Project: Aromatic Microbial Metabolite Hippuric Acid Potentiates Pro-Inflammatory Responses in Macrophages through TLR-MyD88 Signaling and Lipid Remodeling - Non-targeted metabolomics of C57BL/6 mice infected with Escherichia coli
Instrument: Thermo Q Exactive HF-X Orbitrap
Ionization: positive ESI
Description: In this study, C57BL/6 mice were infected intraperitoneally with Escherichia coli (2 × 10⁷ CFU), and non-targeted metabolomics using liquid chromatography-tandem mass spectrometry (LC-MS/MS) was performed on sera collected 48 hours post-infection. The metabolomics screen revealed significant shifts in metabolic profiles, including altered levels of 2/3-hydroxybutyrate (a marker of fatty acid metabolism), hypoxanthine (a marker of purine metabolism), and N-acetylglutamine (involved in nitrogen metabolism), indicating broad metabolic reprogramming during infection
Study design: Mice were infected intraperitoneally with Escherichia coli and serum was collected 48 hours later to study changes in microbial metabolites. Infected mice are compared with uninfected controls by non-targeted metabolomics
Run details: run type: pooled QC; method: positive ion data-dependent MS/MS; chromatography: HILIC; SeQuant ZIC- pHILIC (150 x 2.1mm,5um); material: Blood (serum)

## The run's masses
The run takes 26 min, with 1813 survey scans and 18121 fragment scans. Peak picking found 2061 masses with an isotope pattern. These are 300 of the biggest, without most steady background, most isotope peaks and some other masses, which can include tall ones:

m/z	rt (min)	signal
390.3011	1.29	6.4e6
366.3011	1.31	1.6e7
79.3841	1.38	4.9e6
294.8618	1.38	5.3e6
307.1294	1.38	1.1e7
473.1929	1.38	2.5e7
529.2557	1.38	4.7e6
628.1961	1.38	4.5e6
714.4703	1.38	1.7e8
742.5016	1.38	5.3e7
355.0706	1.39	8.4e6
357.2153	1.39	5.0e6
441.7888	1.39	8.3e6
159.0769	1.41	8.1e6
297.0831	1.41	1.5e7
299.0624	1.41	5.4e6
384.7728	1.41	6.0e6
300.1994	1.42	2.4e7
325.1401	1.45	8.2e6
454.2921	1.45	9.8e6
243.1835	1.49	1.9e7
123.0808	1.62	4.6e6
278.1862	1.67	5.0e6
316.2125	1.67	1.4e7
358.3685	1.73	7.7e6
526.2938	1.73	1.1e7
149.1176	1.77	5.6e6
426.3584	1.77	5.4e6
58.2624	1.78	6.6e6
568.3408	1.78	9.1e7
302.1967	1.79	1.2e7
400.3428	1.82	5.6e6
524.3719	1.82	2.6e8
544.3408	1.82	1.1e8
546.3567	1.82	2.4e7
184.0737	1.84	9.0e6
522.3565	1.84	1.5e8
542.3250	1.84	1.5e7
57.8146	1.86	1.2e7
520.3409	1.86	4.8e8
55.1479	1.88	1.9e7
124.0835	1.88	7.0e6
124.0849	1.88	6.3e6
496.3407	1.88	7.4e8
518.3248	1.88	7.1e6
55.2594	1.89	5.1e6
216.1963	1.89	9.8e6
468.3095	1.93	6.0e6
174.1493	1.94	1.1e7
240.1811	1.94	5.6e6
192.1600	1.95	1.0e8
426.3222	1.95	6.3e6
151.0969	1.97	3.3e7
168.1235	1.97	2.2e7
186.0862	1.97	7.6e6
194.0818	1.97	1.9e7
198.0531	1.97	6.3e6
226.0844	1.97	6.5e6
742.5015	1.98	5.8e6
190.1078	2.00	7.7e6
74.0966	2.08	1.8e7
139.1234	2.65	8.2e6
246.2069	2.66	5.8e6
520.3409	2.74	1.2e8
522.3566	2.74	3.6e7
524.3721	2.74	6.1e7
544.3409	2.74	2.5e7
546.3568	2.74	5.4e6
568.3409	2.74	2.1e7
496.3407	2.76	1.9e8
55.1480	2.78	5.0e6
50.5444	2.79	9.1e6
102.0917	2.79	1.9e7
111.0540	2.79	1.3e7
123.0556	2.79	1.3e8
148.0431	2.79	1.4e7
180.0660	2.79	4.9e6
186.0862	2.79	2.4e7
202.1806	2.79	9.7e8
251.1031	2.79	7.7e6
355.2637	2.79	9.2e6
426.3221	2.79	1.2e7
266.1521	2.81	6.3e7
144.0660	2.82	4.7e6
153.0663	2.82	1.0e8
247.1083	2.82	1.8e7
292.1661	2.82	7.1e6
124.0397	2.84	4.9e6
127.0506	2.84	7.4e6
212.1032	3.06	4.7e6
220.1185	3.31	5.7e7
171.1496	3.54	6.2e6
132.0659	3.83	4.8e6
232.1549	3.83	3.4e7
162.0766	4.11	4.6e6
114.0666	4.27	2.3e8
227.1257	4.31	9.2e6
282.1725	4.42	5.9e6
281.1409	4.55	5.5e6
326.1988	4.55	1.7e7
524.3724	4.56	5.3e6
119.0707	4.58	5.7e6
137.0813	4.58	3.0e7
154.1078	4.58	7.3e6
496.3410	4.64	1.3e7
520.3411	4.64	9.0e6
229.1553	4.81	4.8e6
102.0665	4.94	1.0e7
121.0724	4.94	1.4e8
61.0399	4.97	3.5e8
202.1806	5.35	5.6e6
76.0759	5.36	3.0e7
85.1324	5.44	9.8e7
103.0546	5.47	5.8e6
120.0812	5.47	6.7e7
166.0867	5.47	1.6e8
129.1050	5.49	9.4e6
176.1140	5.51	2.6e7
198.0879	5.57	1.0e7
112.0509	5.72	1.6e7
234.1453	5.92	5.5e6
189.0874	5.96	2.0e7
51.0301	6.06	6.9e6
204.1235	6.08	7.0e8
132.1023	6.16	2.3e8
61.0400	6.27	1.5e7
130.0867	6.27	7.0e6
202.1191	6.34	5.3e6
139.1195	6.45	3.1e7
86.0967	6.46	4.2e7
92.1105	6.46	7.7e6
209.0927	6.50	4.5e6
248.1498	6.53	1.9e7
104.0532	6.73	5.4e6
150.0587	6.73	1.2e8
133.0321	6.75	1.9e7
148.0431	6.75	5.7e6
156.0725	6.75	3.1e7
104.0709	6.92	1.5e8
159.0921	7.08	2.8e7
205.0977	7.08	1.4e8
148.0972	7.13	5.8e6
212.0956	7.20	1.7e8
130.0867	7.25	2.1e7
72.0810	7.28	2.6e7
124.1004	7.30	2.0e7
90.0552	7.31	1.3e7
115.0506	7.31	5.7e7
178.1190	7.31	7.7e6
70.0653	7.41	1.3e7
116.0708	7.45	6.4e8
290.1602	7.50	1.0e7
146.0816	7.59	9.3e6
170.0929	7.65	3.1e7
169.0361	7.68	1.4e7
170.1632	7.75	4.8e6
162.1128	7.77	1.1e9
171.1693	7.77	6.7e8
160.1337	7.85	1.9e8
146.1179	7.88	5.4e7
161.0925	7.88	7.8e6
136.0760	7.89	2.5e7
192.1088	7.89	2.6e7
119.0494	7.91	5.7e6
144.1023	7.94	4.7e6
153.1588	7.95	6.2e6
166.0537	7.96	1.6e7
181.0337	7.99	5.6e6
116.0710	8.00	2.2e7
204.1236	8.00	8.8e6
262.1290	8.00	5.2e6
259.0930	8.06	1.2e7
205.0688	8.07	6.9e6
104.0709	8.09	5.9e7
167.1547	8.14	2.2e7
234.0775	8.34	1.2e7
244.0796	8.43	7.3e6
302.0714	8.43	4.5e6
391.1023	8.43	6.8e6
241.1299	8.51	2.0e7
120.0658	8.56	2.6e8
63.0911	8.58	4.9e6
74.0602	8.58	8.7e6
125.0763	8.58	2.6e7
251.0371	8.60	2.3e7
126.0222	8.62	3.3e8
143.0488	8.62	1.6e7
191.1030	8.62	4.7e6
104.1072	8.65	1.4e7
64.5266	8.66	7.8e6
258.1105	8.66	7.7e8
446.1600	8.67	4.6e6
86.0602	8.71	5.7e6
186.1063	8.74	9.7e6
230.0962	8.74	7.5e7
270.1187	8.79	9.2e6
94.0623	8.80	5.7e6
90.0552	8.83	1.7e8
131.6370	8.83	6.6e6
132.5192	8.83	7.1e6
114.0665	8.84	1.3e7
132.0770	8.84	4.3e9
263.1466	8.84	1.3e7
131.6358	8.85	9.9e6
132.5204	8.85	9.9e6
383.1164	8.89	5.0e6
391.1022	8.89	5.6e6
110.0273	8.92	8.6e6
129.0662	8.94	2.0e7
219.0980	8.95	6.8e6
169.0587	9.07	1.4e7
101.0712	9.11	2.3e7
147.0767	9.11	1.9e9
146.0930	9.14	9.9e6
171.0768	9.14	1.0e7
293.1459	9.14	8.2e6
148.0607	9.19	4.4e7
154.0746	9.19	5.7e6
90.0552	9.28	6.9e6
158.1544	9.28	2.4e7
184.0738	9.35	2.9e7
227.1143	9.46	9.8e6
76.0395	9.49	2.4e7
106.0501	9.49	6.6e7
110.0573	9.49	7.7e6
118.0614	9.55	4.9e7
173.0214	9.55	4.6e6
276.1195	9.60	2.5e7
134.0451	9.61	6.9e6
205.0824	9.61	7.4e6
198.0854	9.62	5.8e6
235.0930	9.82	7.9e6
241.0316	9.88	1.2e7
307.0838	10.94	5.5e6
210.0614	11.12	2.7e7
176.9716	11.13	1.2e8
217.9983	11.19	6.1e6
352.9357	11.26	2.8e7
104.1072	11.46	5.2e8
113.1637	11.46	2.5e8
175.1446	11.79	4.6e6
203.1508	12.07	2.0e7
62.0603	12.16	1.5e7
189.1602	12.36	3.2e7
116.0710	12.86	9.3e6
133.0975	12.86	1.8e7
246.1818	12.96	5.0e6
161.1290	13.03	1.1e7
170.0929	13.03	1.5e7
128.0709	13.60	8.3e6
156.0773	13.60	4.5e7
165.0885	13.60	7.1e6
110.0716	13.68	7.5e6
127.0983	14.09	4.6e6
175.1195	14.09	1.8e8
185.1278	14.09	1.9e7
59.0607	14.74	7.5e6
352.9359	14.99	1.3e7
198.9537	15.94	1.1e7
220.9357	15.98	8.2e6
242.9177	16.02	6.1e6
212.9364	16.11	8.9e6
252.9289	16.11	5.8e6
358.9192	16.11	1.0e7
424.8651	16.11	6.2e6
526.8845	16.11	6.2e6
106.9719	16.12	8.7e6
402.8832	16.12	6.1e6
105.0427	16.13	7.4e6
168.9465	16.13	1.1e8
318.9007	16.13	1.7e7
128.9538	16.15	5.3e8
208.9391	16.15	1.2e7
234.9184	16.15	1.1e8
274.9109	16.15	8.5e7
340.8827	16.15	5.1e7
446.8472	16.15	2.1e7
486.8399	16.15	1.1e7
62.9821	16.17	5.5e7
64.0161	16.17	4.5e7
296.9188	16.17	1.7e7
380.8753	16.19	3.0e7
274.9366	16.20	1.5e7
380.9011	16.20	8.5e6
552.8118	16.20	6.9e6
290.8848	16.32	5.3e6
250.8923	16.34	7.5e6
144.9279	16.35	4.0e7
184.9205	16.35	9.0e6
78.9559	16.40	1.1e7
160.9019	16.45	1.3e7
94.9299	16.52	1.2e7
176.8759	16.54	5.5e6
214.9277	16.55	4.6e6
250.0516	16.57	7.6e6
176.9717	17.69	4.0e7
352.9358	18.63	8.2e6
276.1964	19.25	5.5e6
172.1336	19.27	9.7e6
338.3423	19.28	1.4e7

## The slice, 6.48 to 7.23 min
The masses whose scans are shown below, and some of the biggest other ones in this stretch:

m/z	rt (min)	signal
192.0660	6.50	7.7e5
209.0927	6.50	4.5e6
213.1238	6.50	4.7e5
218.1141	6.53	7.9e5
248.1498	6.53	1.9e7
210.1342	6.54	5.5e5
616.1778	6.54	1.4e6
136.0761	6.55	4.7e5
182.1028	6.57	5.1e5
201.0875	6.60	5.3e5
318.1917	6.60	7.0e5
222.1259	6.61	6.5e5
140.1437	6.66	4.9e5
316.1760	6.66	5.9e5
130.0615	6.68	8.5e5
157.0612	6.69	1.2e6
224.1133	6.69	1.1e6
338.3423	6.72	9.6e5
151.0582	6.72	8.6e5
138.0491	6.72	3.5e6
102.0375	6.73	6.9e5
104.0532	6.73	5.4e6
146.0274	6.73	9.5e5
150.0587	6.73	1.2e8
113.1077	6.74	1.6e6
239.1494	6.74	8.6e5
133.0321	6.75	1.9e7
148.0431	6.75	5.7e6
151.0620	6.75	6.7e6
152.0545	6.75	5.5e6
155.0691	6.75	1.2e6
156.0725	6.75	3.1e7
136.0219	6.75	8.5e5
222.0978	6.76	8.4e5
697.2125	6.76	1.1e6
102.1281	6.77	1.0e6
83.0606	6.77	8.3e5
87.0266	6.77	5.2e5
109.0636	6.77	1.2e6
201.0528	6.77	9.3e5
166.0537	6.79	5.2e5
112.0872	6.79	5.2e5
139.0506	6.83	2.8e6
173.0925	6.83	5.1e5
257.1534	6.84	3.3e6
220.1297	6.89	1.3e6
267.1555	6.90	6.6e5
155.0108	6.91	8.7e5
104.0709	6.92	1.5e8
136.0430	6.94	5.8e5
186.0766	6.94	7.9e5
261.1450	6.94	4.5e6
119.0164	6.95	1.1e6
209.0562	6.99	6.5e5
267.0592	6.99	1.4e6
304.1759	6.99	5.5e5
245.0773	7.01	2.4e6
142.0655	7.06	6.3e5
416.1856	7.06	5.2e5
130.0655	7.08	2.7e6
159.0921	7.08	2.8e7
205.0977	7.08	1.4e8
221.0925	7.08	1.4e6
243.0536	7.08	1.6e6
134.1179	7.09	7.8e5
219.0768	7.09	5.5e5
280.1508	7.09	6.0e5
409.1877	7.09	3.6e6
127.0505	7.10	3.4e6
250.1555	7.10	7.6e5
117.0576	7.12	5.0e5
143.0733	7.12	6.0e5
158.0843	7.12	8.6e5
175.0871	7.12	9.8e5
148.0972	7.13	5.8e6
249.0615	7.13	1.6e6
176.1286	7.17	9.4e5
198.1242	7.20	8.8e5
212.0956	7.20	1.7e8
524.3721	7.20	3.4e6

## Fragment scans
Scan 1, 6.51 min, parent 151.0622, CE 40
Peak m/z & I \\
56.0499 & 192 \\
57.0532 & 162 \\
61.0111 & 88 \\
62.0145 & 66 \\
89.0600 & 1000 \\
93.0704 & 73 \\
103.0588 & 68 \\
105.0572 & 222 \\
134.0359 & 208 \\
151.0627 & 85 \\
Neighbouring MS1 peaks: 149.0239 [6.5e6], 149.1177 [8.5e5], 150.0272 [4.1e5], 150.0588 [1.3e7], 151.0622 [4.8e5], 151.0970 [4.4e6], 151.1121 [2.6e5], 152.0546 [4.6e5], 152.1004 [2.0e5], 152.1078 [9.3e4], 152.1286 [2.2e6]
Tentatively Methionine, CSCCC(N)C(=O)O or a related isomer (C5H11NO2S, [M+H]+). What was isolated is the M+1 isotope of that ion. Estimated probability 0.59. The spectrum may be mixed.

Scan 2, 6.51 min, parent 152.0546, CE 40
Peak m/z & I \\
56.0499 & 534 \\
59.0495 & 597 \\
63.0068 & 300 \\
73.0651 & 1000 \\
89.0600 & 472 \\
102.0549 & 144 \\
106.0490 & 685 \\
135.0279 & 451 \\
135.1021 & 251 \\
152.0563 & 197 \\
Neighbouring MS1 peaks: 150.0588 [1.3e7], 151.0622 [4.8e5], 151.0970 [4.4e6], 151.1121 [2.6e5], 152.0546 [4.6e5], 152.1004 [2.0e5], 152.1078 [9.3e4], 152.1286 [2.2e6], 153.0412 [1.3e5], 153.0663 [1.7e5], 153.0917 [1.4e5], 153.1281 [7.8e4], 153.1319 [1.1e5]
Mass differences fit NH3 to 135.0279, CH2O2 to 106.0490. By mass alone: 102.0549 C4H8NO2+, 89.0600 C4H9O2+, 73.0651 C4H9O+. The spectrum may be mixed.

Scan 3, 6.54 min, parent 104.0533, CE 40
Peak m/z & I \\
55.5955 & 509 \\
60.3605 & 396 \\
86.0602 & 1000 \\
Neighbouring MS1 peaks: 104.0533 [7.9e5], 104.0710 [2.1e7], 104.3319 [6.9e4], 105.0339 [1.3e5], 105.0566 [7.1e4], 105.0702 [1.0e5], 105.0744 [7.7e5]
The ion is C4H10NS+. A better scan would help confirm this. Some main peaks are unassigned, so the spectrum may be mixed. The spectrum may be mixed.

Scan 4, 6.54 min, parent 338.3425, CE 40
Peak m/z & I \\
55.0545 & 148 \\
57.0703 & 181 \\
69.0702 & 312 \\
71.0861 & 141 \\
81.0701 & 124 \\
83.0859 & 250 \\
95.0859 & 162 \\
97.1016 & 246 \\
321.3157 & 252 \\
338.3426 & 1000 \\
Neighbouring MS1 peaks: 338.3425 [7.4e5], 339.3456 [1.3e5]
FA 22:1 amide, C22H43NO, [M+H]+ (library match). Belongs to fatty acid amide.
Peaks: 338.3426 precursor; 321.3157 C22H41O+ (loss of NH3); 97.1016 C7H13+; 95.0859 C7H11+; 83.0859 C6H11+; 81.0701 C6H9+; 71.0861 C5H11+; 69.0702 C5H9+; 57.0703 C4H9+; 55.0545 C4H7+

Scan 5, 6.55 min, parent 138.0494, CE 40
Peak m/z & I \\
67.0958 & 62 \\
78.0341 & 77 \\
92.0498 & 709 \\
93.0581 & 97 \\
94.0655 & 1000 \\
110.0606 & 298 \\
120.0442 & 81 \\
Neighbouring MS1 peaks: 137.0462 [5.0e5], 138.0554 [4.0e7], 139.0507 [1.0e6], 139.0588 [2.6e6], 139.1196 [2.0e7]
The ion is C5H5N4O+. What was isolated is the M+1 isotope of that ion. The spectrum may be mixed.

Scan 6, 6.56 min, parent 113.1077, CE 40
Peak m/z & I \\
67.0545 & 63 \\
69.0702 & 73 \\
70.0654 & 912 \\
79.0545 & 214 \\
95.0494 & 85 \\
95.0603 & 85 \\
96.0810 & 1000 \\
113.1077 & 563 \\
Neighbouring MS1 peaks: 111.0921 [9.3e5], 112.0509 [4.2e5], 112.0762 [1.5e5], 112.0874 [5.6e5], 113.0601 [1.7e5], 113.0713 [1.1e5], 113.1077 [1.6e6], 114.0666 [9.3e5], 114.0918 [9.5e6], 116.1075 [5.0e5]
The ion is C6H13N2+. Estimated probability 1.00.
Peaks: 113.1077 precursor; 96.0810 C6H10N+ (loss of NH3); 70.0654 C4H8N+ (loss of C2H5N); 69.0702 C5H9+ (loss of CH4N2); 67.0545 C5H7+ (loss of CH6N2)

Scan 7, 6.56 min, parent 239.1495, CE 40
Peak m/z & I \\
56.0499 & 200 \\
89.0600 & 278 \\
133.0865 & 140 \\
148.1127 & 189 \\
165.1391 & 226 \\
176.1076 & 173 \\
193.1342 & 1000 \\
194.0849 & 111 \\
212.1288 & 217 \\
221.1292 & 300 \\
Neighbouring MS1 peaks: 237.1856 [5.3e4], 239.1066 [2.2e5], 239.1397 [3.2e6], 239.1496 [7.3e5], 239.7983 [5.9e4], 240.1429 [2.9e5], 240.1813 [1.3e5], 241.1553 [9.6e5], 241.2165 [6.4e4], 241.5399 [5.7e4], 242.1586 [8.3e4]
By mass alone: 165.1391 C10H17N2+, 133.0865 C6H13O3+, 89.0600 C4H9O2+, 56.0499 C3H6N+. The spectrum may be mixed.

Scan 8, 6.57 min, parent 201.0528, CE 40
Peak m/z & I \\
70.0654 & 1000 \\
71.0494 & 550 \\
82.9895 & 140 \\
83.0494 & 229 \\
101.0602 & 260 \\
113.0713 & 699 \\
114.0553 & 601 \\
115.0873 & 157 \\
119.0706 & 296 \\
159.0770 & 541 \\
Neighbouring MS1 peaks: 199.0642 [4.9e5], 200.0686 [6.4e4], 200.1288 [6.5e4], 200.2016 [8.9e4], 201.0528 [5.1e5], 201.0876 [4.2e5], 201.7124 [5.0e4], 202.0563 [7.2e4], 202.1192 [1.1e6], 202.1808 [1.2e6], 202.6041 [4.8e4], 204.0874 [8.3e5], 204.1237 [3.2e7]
By mass alone: 119.0706 C5H11O3+, 114.0553 C5H8NO2+, 113.0713 C5H9N2O+, 101.0602 C5H9O2+, 83.0494 C5H7O+, 71.0494 C4H7O+, 70.0654 C4H8N+.

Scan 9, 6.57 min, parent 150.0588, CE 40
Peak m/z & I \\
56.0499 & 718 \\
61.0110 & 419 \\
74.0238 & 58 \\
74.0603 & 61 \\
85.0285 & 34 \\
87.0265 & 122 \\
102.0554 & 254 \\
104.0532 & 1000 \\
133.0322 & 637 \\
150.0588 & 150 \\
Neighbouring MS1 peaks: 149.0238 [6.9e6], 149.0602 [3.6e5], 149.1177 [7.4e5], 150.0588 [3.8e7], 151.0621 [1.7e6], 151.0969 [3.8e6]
Putatively Methionine (C5H11NO2S, [M+H]+): C(CSC)C(N)C(=O)O. Class: Organic acids and derivatives / Carboxylic acids and derivatives.
Peaks: 150.0588 precursor; 133.0322 C5H9O2S+ (loss of NH3); 104.0532 C4H10NS+ (loss of CH2O2); 102.0554 C4H8NO2+ (loss of CH4S); 87.0265 C4H7S+ (loss of CH5NO2); 85.0285 C4H5O2+; 74.0603 C3H8NO+ (loss of C2H4OS); 74.0238 C2H4NO2+ (loss of C3H8S); 61.0110 C2H5S+ (loss of C3H7NO2); 56.0499 C3H6N+ (loss of C2H6O2S)

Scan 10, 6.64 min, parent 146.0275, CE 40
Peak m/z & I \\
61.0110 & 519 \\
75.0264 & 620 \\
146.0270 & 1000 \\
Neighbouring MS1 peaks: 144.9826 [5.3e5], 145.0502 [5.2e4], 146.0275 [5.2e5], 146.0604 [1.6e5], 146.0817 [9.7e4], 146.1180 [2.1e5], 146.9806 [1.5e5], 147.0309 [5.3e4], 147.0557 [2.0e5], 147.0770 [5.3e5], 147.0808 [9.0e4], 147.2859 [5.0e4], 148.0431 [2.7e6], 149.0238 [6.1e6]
Ion formula probably C5H8NO2S+. A better scan would help confirm this. Estimated probability 0.87.
Peaks: 146.0270 precursor; 75.0264 C3H7S+ (loss of C2HNO2); 61.0110 C2H5S+ (loss of C3H3NO2)

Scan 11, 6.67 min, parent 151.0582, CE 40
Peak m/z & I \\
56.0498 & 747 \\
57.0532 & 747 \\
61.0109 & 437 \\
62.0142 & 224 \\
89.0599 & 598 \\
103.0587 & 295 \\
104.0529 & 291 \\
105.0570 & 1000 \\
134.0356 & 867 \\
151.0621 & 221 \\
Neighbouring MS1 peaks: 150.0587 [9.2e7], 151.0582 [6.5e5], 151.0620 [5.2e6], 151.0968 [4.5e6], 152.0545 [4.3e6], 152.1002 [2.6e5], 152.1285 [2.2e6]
By mass alone: 56.0498 C3H6N+. The spectrum may be mixed.

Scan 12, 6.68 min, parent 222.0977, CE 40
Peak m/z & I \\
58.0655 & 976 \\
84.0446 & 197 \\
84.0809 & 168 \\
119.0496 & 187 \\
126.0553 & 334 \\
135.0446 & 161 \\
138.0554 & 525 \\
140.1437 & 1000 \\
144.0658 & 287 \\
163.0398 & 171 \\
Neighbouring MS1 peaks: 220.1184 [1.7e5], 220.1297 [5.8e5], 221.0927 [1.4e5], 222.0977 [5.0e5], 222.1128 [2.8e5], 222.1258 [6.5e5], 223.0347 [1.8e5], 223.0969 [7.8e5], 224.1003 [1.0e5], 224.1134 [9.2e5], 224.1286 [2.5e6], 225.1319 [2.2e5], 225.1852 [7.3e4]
C8H16NO6+; most likely C8H15NO6 as [M+H]+. No structure assigned. Estimated probability 0.95. Class: Organooxygen compounds. The spectrum may be mixed.
Peaks: 144.0658 C6H10NO3+ (loss of C2H6O3); 138.0554 C7H8NO2+; 126.0553 C6H8NO2+; 84.0809 C5H10N+ (loss of C3H6O6); 84.0446 C4H6NO+ (loss of C4H10O5); 58.0655 C3H8N+ (loss of C5H8O6)
Chance of each structure for C8H15NO6 [M+H]+: N-acetylglucosamine, CC(=O)NC1C(O)OC(CO)C(O)C1O, p=18%; N-Acetyl-D-Mannosamine, CC(=O)NC(C=O)C(O)C(O)C(O)CO, p=11%; none of these, p=71%

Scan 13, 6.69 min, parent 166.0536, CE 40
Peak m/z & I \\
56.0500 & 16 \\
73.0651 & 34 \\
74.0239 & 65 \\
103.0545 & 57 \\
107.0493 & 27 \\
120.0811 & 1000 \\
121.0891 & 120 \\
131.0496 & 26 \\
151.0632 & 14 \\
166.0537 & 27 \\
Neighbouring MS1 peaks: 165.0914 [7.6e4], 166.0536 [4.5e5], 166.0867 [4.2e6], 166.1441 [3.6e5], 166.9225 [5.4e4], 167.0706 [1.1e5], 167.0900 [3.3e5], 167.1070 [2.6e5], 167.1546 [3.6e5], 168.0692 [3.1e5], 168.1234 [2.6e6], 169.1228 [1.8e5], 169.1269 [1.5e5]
Ion formula probably C5H12NO3S+. Some main peaks are unassigned, so the spectrum may be mixed. The spectrum may be mixed.

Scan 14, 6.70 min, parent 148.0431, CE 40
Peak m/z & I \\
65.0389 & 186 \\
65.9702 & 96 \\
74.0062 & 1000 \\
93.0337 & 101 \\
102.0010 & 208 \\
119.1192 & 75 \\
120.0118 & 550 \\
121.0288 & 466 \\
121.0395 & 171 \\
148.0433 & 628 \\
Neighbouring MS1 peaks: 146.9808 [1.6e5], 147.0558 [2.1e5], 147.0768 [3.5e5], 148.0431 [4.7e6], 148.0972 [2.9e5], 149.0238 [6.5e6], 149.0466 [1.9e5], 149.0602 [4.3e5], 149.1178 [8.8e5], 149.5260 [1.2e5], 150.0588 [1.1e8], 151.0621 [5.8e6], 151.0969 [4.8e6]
Ion formula probably C5H10NO2S+. Another ion of the same compound would help confirm this. Estimated probability 0.81.
Peaks: 148.0433 precursor; 120.0118 C3H6NO2S+ (loss of C2H4); 102.0010 C3H4NOS+ (loss of C2H6O); 74.0062 C2H4NS+ (loss of C3H6O2); 65.0389 C5H5+

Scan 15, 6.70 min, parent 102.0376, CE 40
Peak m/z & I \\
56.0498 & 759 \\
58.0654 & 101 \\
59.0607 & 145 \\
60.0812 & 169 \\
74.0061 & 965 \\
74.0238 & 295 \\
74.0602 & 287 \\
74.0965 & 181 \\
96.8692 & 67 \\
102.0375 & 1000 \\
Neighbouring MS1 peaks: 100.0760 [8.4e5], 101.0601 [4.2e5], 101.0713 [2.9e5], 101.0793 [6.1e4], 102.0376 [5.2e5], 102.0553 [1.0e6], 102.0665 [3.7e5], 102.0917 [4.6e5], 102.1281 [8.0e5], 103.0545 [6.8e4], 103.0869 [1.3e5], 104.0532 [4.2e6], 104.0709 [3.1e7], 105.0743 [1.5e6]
Mass differences fit C2H4 to 74.0061. By mass alone: 56.0498 C3H6N+. The spectrum may be mixed.

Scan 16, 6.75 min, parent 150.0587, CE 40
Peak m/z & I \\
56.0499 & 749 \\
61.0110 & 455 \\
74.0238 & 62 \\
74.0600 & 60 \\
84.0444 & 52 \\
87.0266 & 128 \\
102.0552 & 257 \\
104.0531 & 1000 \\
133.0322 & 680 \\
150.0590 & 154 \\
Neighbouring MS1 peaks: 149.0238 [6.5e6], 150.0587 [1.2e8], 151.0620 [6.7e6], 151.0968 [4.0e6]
[M+H]+, C5H11NO2S, CSCCC(N)C(=O)O, Methionine [level 2] No standard was run, so an isomer is possible.
Peaks: 150.0590 precursor; 133.0322 C5H9O2S+ (loss of NH3); 104.0531 C4H10NS+ (loss of CH2O2); 102.0552 C4H8NO2+ (loss of CH4S); 87.0266 C4H7S+ (loss of CH5NO2); 84.0444 C4H6NO+; 74.0600 C3H8NO+ (loss of C2H4OS); 74.0238 C2H4NO2+ (loss of C3H8S); 61.0110 C2H5S+ (loss of C3H7NO2); 56.0499 C3H6N+ (loss of C2H6O2S)

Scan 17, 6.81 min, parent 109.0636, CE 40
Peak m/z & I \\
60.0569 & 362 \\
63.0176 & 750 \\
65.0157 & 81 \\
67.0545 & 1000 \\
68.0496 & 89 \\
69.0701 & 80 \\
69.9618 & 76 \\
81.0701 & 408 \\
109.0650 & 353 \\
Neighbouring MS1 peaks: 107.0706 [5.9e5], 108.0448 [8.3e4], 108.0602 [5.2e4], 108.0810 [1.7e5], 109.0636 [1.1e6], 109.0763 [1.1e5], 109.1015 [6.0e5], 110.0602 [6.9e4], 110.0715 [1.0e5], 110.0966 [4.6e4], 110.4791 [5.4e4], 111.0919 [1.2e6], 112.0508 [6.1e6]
Ion formula probably C7H9O+. Estimated probability 0.59.
Peaks: 109.0650 precursor; 81.0701 C6H9+ (loss of CO); 67.0545 C5H7+ (loss of C2H2O)
Chance of each structure for C7H8O [M+H]+: hepta-1,4-dien-6-yn-1-ol, C#CC=CCC=CO, p=9%; 1-(1-ethynylcyclopropyl)ethanone, C#CC1(C(C)=O)CC1, p=5%; Benzyl alcohol, OCc1ccccc1, p=5%; none of these, p=81%

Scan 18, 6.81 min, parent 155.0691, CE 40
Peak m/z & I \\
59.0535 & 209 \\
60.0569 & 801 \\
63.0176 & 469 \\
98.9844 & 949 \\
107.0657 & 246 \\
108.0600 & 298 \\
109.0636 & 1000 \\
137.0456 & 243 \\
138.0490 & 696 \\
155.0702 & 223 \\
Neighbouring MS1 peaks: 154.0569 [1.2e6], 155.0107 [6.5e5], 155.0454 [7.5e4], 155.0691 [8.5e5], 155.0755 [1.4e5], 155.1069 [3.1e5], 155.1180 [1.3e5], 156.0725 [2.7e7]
Mass differences fit CH2O2 to 109.0636. The spectrum may be mixed.

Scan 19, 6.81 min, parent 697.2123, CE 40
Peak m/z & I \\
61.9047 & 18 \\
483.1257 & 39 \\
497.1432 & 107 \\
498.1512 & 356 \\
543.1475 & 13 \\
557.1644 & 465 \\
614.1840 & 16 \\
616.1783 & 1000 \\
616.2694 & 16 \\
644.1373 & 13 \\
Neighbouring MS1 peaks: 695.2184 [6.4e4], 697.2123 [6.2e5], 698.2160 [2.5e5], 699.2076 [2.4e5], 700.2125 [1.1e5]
Candidate ion formulas, none certain: C33H38NaO15+, score 0.62; C28H42O18P+, score 0.36. The first would be C33H38O15 as [M+Na]+. If C33H38NaO15+: peaks explained: 557.1644 C26H30NaO12+, 497.1432 C24H26NaO10+.

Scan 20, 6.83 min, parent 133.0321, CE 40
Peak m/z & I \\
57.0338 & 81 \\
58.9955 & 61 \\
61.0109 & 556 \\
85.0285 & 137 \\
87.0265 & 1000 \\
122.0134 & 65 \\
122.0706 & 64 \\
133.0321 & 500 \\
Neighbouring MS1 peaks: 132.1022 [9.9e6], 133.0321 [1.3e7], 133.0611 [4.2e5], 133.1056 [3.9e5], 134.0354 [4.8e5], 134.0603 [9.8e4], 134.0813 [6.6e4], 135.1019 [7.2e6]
This mass peaks at the same time as that of scan 9, and the two masses fit one molecule, C5H11NO2S, as [M+H]+ there and [M+H-NH3]+ here. The ion is then C5H9O2S+.
Peaks: 133.0321 precursor; 87.0265 C4H7S+ (loss of CH2O2); 85.0285 C4H5O2+ (loss of CH4S); 61.0109 C2H5S+ (loss of C3H4O2); 58.9955 C2H3S+ (loss of C3H6O2); 57.0338 C3H5O+ (loss of C2H4OS)

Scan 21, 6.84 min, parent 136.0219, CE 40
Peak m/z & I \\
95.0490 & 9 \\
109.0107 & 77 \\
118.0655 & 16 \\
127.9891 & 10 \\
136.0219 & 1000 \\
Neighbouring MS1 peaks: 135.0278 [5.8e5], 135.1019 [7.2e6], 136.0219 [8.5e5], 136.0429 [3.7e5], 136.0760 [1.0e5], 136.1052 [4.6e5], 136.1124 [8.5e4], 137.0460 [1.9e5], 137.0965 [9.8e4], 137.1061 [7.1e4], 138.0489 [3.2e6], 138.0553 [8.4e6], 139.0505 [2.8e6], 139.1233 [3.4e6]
The ion is C7H6NS+. Estimated probability 0.92.
Peaks: 136.0219 precursor; 109.0107 C6H5S+ (loss of HCN)

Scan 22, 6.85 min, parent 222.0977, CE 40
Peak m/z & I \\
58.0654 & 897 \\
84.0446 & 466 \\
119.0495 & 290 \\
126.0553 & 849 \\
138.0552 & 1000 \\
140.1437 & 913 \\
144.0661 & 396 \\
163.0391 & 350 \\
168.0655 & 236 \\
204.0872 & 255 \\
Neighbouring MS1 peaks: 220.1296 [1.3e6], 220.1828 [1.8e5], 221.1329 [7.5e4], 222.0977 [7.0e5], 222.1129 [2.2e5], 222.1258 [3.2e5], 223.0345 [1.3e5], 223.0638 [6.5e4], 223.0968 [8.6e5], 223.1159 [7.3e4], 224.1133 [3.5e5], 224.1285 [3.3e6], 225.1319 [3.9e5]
Tentatively N-acetylglucosamine, CC(=O)NC1C(O)OC(CO)C(O)C1O or a related isomer (C8H15NO6, [M+H]+). Estimated probability 0.51.
Peaks: 204.0872 C8H14NO5+ (loss of H2O); 168.0655 C8H10NO3+ (loss of 3 H2O); 144.0661 C6H10NO3+ (loss of C2H6O3); 138.0552 C7H8NO2+; 126.0553 C6H8NO2+; 84.0446 C4H6NO+ (loss of C4H10O5); 58.0654 C3H8N+ (loss of C5H8O6)
Chance of each structure for C8H15NO6 [M+H]+: N-acetylglucosamine, CC(=O)NC1C(O)OC(CO)C(O)C1O, p=18%; N-Acetyl-D-Mannosamine, CC(=O)NC(C=O)C(O)C(O)C(O)CO, p=11%; none of these, p=71%

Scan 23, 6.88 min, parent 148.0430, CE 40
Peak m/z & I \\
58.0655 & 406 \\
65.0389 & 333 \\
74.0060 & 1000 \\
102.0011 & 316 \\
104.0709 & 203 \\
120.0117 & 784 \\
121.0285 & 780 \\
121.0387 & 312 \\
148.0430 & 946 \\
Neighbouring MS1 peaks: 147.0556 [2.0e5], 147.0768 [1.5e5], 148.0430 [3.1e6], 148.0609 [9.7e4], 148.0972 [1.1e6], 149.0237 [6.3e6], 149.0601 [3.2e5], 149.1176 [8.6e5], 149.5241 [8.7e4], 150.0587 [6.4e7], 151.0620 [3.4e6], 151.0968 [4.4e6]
Ion formula probably C5H10NO2S+. Another ion of the same compound would help confirm this. Estimated probability 0.79.
Peaks: 148.0430 precursor; 120.0117 C3H6NO2S+ (loss of C2H4); 104.0709 C4H10NO2+ (loss of CS); 102.0011 C3H4NOS+ (loss of C2H6O); 74.0060 C2H4NS+ (loss of C3H6O2); 65.0389 C5H5+; 58.0655 C3H8N+ (loss of C2H2O2S)

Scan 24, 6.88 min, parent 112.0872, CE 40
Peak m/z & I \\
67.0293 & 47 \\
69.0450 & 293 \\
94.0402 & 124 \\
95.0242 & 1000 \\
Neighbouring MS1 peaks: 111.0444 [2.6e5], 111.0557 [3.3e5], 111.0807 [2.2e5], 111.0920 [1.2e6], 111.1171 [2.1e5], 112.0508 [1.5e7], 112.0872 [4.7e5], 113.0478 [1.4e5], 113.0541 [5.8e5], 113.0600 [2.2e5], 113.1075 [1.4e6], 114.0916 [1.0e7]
Ion formula probably C5H10N3+. May be an in-source fragment. The spectrum may be mixed.

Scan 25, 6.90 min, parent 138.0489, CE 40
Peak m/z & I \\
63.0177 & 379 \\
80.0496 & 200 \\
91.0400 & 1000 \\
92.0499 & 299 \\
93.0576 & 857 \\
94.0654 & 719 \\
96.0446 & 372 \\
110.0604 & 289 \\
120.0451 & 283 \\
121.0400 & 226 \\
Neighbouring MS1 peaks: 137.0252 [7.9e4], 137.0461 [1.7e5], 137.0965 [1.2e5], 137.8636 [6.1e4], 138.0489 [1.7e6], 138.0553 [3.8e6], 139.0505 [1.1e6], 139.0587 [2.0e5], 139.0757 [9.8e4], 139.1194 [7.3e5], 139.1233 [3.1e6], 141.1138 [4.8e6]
Mass differences fit C2H5NO2 to 63.0177. The spectrum may be mixed.

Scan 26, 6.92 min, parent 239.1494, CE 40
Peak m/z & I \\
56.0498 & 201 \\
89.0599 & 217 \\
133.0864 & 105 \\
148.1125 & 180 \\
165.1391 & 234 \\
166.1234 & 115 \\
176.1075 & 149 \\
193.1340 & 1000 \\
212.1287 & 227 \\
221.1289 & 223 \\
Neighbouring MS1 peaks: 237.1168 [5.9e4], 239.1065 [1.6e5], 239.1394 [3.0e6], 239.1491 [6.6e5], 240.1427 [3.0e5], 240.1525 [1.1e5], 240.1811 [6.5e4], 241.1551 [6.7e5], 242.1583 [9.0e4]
Ion formula probably C10H23O6+. A better scan would help confirm this. Some main peaks are unassigned, so the spectrum may be mixed. The spectrum may be mixed.

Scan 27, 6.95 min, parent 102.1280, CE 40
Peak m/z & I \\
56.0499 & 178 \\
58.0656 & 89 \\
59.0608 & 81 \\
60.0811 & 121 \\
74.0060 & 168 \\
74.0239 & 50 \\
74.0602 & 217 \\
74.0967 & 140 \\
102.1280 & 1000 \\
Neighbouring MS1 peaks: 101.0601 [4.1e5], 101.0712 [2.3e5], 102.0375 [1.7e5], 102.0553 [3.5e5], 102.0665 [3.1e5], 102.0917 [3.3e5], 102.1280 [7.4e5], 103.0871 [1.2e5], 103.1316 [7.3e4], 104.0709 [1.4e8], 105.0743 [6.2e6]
Ion formula probably C6H16N+. The spectrum may be mixed.

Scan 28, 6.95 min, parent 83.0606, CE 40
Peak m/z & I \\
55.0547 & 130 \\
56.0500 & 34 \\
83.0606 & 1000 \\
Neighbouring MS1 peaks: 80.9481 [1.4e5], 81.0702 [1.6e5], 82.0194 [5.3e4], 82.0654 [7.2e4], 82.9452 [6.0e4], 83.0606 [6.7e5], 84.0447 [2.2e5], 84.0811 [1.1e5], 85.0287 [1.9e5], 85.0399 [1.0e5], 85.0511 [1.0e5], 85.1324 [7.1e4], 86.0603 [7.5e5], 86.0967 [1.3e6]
C4H7N2+; most likely C4H6N2 as [M+H]+. No structure assigned.

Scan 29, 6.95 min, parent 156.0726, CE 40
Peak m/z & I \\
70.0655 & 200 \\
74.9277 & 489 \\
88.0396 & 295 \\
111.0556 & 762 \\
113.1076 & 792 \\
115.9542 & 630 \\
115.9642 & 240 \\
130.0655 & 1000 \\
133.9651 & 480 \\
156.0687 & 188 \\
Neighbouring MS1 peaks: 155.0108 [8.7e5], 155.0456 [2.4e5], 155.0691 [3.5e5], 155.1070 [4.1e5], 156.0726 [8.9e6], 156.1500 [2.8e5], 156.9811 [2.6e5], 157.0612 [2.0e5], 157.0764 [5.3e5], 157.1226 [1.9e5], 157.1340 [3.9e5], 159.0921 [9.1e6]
Not annotated.

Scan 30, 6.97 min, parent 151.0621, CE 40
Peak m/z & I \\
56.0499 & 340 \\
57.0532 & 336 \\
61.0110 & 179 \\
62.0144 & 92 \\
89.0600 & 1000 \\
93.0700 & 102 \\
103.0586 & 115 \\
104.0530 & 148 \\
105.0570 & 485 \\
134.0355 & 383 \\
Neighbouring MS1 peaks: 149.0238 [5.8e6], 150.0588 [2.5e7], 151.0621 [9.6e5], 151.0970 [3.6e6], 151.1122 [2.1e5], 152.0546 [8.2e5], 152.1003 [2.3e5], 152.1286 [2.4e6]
[M+H]+ of C5H11NO2S, probably Methionine, CSCCC(N)C(=O)O. Estimated probability 0.86. Class: Carboxylic acids and derivatives. What was isolated is the M+1 isotope of that ion. The spectrum may be mixed.

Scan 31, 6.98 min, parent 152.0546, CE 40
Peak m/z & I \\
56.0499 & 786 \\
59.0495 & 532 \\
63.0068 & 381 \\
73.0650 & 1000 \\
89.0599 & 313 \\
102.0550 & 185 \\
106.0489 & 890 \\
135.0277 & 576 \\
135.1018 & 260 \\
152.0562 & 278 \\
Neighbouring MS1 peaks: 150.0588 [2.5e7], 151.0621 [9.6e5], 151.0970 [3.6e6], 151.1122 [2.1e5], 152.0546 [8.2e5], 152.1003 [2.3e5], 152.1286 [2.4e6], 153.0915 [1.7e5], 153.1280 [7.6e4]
Mass differences fit NH3 to 135.0277, CH2O2 to 106.0489. By mass alone: 102.0550 C4H8NO2+, 89.0599 C4H9O2+, 73.0650 C4H9O+. The spectrum may be mixed.

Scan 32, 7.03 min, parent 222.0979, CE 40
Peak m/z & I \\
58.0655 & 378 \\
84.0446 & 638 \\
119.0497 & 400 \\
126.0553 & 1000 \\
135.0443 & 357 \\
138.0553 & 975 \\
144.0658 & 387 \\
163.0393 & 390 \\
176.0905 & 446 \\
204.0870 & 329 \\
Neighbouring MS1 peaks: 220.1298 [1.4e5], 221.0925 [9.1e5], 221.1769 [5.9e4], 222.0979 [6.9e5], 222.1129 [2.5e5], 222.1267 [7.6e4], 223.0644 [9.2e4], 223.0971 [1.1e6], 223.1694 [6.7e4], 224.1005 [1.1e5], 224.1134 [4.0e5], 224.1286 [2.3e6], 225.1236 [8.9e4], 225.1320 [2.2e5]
Tentatively N-acetylglucosamine, CC(=O)NC1C(O)OC(CO)C(O)C1O or a related isomer (C8H15NO6, [M+H]+). Estimated probability 0.50.
Peaks: 204.0870 C8H14NO5+ (loss of H2O); 144.0658 C6H10NO3+ (loss of C2H6O3); 138.0553 C7H8NO2+; 126.0553 C6H8NO2+; 84.0446 C4H6NO+ (loss of C4H10O5); 58.0655 C3H8N+ (loss of C5H8O6)
Chance of each structure for C8H15NO6 [M+H]+: N-acetylglucosamine, CC(=O)NC1C(O)OC(CO)C(O)C1O, p=18%; N-Acetyl-D-Mannosamine, CC(=O)NC(C=O)C(O)C(O)C(O)CO, p=11%; none of these, p=71%

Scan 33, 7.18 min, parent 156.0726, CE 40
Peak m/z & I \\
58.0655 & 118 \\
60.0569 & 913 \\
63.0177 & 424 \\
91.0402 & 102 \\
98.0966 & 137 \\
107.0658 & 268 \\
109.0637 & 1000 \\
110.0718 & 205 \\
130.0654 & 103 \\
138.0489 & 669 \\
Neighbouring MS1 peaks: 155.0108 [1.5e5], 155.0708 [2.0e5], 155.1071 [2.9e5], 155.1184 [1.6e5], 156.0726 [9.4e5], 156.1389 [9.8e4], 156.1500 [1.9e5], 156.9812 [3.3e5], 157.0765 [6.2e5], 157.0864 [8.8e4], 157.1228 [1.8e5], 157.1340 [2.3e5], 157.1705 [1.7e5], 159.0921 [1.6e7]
No confident match or formula.

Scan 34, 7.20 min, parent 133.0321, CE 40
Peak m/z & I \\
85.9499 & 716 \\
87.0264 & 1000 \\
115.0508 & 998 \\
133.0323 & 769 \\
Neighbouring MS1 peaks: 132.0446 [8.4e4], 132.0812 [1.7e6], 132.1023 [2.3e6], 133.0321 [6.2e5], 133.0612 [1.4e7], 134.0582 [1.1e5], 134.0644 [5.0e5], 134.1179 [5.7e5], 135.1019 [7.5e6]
This mass peaks at the same time as that of scan 9, and together they fit one molecule, C5H11NO2S, as [M+H]+ there and [M+H-NH3]+ here. So this ion is probably C5H9O2S+.

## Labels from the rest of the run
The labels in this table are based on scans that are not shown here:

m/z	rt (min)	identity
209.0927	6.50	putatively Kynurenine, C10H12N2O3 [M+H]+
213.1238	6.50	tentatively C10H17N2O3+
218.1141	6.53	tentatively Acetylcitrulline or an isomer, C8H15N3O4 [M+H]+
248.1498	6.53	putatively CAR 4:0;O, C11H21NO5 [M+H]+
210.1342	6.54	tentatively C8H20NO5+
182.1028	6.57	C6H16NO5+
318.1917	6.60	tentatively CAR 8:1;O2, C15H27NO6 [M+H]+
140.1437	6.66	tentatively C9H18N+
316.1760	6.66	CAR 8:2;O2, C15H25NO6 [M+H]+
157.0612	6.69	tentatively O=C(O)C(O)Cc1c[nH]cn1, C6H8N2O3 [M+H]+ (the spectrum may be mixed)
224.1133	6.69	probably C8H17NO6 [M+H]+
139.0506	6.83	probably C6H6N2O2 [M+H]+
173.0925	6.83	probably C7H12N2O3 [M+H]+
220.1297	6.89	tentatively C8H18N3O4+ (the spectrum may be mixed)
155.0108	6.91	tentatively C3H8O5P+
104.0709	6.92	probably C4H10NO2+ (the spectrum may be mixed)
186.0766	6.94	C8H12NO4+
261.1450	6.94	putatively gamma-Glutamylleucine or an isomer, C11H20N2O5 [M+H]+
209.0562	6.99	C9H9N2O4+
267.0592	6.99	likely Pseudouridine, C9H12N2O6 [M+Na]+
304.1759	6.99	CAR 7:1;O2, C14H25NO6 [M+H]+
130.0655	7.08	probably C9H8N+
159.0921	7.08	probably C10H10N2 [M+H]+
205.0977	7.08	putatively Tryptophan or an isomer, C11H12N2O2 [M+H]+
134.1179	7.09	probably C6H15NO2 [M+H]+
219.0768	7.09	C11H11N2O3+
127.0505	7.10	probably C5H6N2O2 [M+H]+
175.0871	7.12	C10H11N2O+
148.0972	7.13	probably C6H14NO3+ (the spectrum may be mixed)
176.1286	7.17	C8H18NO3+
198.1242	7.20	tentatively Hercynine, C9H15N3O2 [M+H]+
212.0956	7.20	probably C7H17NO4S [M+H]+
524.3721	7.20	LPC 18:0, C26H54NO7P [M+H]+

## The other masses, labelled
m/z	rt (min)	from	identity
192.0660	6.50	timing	probably [M+H-NH3]+ of the molecule that gives 209.0927 (putatively Kynurenine)
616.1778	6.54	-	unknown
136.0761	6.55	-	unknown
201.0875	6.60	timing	probably [M+H-NH3]+ of the molecule that gives 218.1141 (tentatively Acetylcitrulline or an isomer)
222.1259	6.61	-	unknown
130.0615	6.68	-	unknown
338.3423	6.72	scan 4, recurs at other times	putatively FA 22:1 amide, C22H43NO [M+H]+, usually a lab contaminant (perhaps background, or a peak's tail)
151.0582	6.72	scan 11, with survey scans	probably an isotope peak of 150.0587
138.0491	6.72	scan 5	perhaps an isotope peak of C5H5N4O+
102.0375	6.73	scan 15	unknown
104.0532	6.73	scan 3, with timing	C4H10NS+, probably an in-source fragment of the molecule that gives 150.0587 (putatively Methionine)
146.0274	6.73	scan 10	tentatively C5H8NO2S+
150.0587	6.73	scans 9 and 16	putatively Methionine, C5H11NO2S [M+H]+
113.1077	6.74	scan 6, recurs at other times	C6H13N2+ (perhaps background, or a peak's tail)
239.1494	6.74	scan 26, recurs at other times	tentatively C10H23O6+ (the spectrum may be mixed) (perhaps background, or a peak's tail)
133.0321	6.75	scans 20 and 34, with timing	probably [M+H-NH3]+ of the molecule that gives 150.0587 (putatively Methionine)
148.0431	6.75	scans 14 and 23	tentatively C5H10NO2S+
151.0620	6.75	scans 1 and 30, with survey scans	probably an isotope peak of 150.0587
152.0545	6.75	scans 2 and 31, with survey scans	probably an isotope peak of 150.0587
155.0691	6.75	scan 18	unknown
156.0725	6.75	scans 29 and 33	unknown
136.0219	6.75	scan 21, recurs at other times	C7H6NS+ (perhaps background, or a peak's tail)
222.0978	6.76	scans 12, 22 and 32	tentatively N-acetylglucosamine or an isomer, C8H15NO6 [M+H]+
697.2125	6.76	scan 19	unknown
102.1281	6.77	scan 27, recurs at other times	tentatively C6H16N+ (the spectrum may be mixed) (perhaps background, or a peak's tail)
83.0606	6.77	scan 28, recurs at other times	probably C4H6N2 [M+H]+ (perhaps background, or a peak's tail)
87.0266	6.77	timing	probably an in-source fragment of the molecule that gives 150.0587 (putatively Methionine)
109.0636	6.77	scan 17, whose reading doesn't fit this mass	unknown
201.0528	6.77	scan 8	unknown
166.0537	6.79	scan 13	tentatively C5H12NO3S+ (the spectrum may be mixed)
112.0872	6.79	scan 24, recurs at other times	tentatively C5H10N3+ (the spectrum may be mixed) (perhaps background, or a peak's tail)
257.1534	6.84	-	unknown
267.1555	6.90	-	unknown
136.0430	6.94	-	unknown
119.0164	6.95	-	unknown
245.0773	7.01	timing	probably [M+H]+ of the molecule that gives 267.0592 (likely Pseudouridine)
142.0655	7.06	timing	probably [M+H-NH3]+ of the molecule that gives 159.0921 (C10H10N2)
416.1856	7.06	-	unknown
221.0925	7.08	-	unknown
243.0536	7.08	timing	probably [M+K]+ of the molecule that gives 205.0977 (putatively Tryptophan or an isomer)
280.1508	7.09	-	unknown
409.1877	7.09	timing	probably [2M+H]+ of the molecule that gives 205.0977 (putatively Tryptophan or an isomer)
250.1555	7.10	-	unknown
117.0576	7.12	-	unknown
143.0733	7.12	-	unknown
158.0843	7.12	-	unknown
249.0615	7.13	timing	probably [M+2Na-H]+ of the molecule that gives 205.0977 (putatively Tryptophan or an isomer)

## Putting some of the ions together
- At 6.50 min, 2 masses probably come from one molecule, putatively Kynurenine (C10H12N2O3): 209.0927 [M+H]+ and 192.0660 [M+H-NH3]+.
- At 6.53 min, 2 masses probably come from one molecule, tentatively Acetylcitrulline or an isomer (C8H15N3O4): 218.1141 [M+H]+ and 201.0875 [M+H-NH3]+.
- At 6.73 min, 4 masses probably come from one molecule, putatively Methionine (C5H11NO2S): 150.0587 [M+H]+, 133.0321 [M+H-NH3]+, 87.0266 fragment and 104.0532 fragment.
- At 6.99 min, 2 masses probably come from one molecule, likely Pseudouridine (C9H12N2O6): 267.0592 [M+Na]+ and 245.0773 [M+H]+.
- At 7.08 min, 4 masses probably come from one molecule, putatively Tryptophan or an isomer (C11H12N2O2): 205.0977 [M+H]+, 243.0536 [M+K]+, 249.0615 [M+2Na-H]+ and 409.1877 [2M+H]+.
- At 7.08 min, 2 masses probably come from one molecule, C10H10N2: 159.0921 [M+H]+ and 142.0655 [M+H-NH3]+.